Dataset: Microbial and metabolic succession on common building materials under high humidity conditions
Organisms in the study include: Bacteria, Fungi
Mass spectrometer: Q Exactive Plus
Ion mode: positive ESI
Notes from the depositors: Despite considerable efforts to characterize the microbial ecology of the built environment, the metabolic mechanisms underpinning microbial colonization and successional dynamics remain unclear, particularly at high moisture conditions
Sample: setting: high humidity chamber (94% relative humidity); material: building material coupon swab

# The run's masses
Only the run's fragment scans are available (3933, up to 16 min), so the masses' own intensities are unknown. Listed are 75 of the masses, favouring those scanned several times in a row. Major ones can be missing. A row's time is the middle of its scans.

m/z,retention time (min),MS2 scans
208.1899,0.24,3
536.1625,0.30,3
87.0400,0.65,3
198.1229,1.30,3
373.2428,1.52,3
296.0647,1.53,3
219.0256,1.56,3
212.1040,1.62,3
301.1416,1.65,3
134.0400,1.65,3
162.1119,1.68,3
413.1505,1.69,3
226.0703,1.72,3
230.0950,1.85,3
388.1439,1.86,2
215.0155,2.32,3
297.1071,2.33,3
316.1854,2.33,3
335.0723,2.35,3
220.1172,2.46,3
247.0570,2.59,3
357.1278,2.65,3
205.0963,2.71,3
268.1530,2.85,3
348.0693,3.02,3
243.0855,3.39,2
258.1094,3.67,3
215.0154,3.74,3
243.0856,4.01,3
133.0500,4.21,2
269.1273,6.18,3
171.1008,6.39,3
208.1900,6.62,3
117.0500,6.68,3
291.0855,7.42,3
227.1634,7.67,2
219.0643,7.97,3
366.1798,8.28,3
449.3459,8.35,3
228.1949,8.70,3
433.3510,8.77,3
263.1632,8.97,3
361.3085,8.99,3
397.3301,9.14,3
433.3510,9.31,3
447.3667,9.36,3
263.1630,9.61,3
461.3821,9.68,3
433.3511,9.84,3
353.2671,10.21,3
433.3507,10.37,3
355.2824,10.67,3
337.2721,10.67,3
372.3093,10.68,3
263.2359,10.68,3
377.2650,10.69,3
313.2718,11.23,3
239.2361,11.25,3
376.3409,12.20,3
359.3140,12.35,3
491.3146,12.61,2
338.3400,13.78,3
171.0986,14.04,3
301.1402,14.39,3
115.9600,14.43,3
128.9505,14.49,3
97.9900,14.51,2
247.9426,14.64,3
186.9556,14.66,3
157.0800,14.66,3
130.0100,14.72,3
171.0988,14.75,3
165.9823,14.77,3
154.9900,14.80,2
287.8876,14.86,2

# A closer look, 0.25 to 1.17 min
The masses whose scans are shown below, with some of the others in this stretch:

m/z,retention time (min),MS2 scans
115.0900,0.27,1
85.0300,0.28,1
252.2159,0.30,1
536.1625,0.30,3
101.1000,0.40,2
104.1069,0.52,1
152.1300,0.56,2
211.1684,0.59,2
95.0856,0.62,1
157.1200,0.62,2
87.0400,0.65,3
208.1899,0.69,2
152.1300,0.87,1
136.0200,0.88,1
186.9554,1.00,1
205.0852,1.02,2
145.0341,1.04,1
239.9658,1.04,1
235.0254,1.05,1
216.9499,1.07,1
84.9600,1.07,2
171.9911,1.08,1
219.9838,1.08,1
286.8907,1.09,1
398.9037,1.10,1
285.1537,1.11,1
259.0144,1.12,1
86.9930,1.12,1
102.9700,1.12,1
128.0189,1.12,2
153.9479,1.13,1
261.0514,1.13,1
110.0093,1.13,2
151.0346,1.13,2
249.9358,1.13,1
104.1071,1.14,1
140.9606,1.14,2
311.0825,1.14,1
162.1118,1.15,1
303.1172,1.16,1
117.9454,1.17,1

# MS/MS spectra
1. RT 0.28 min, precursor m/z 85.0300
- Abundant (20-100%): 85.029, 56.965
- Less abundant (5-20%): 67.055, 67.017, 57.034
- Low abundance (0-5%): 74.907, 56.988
Fragments with one fitting formula: 57.034 C3H5O+.

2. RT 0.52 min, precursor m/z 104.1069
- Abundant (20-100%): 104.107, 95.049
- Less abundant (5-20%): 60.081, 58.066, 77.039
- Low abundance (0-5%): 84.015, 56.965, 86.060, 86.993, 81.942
Tentative composition C5H14NO+.

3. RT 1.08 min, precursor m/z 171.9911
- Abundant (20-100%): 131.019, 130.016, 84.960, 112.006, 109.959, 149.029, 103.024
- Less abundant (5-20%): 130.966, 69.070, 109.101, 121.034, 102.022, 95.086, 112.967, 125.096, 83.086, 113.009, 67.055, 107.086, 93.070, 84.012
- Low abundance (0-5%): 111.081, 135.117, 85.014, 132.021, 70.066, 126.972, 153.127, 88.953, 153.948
Likely inorganic or metal-containing ion. This scan alone may not settle the call. Estimated probability 0.78.

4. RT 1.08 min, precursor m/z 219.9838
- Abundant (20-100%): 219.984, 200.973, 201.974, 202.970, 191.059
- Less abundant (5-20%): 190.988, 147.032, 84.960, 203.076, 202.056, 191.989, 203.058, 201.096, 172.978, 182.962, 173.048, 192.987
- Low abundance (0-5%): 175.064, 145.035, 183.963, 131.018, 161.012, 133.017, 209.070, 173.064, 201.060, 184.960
Reads as iron adduct ion (FeC6H12O3S+). Estimated probability 0.62.

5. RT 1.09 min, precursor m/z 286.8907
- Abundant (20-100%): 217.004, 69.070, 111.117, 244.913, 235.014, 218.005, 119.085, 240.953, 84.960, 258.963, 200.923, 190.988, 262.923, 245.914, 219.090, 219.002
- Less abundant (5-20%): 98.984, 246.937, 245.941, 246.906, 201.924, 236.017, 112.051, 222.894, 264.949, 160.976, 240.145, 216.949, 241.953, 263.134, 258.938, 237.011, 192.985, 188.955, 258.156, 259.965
Fragments with one fitting formula: 69.070 C5H9+.

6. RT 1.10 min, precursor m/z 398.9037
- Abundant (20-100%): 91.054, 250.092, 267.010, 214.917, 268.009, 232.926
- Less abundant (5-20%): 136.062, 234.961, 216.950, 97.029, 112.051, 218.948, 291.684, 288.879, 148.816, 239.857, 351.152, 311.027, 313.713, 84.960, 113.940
Likely inorganic or metal-containing ion. This scan alone may not settle the call. Estimated probability 0.78.

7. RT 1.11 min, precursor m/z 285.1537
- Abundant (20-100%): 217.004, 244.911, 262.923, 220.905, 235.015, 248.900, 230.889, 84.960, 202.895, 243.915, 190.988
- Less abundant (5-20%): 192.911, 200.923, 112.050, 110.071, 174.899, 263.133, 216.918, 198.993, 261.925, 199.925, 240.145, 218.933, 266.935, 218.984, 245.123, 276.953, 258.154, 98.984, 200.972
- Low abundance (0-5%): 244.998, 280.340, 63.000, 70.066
Likely inorganic or metal-containing ion. This scan alone may not settle the call. Estimated probability 0.78.

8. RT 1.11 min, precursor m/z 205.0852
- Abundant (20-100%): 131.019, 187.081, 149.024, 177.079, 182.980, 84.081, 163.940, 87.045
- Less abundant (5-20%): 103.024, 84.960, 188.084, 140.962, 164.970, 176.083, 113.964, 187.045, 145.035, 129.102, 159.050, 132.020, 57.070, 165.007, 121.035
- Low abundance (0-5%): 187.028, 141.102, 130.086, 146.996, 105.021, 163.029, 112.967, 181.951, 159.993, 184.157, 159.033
Losses from the precursor: C4H8 to 149.024. Fragments with one fitting formula: 129.102 C6H13N2O+, 87.045 C4H7O2+, 84.081 C5H10N+, 57.070 C4H9+. Commonly read as 84.081 (lysine or pipecolate immonium), though other structures fit.

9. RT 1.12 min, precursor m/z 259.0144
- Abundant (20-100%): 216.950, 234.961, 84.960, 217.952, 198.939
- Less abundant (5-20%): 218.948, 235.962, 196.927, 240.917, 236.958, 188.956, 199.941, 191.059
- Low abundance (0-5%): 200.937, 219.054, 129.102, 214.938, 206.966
Likely inorganic or metal-containing ion. Estimated probability 0.80.

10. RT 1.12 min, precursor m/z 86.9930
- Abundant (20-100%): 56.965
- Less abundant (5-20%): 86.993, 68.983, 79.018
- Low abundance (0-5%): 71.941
Likely inorganic or metal-containing ion. Estimated probability 0.80.

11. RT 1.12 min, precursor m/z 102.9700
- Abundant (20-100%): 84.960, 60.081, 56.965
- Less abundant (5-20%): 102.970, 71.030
Losses from the precursor: H2O to 84.960, CH2O2 to 56.965.

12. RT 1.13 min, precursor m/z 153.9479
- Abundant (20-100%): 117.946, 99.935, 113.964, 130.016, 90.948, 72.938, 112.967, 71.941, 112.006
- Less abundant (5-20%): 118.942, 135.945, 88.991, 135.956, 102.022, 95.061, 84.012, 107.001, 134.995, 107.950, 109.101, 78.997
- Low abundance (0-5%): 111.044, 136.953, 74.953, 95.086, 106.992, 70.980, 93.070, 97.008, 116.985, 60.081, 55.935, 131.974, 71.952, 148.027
Likely inorganic or metal-containing ion. Estimated probability 0.80.

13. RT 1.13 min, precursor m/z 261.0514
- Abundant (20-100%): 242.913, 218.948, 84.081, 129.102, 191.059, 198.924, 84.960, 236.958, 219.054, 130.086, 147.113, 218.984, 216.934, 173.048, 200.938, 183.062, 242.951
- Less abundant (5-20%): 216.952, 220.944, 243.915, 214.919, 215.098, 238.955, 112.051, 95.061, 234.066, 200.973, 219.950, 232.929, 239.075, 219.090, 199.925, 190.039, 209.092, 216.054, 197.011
Likely inorganic or metal-containing ion. This scan alone may not settle the call. Estimated probability 0.78.

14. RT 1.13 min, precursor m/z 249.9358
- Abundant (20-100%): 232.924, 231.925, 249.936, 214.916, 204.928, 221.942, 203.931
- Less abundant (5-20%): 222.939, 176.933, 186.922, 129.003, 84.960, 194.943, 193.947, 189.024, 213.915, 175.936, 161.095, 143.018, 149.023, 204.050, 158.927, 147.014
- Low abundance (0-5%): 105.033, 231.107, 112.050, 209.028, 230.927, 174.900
Likely inorganic or metal-containing ion. Estimated probability 0.80.

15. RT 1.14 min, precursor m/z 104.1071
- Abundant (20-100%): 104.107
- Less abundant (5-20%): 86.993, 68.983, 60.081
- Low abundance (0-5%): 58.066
Composition C5H14NO+; not identified further.

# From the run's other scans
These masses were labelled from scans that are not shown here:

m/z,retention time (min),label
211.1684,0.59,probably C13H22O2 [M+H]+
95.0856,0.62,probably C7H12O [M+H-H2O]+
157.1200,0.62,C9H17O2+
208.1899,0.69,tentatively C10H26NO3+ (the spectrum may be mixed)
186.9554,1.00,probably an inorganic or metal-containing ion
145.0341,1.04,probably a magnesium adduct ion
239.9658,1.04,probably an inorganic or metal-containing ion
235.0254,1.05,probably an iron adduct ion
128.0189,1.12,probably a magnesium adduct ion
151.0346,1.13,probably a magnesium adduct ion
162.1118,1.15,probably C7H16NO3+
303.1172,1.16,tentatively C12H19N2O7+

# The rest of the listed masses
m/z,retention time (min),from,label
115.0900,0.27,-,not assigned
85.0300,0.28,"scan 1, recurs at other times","not assigned (perhaps background, or a peak's tail)"
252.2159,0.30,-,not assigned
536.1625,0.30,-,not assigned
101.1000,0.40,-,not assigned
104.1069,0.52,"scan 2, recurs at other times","tentatively C5H14NO+ (perhaps background, or a peak's tail)"
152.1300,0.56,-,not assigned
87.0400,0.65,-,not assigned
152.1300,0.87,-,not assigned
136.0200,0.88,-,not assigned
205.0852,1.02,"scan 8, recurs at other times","not assigned (perhaps background, or a peak's tail)"
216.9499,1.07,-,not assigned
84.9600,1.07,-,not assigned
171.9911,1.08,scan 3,probably an inorganic or metal-containing ion
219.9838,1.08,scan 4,probably an iron adduct ion
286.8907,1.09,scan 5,not assigned
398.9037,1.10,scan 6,probably an inorganic or metal-containing ion
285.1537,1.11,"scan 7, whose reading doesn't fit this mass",not assigned
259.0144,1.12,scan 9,probably an inorganic or metal-containing ion
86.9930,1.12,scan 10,probably an inorganic or metal-containing ion
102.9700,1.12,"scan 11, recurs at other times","not assigned (perhaps background, or a peak's tail)"
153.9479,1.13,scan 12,probably an inorganic or metal-containing ion
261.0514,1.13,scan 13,probably an inorganic or metal-containing ion
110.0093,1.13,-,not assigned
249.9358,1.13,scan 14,probably an inorganic or metal-containing ion
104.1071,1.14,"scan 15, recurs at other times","probably C5H14NO+ (perhaps background, or a peak's tail)"
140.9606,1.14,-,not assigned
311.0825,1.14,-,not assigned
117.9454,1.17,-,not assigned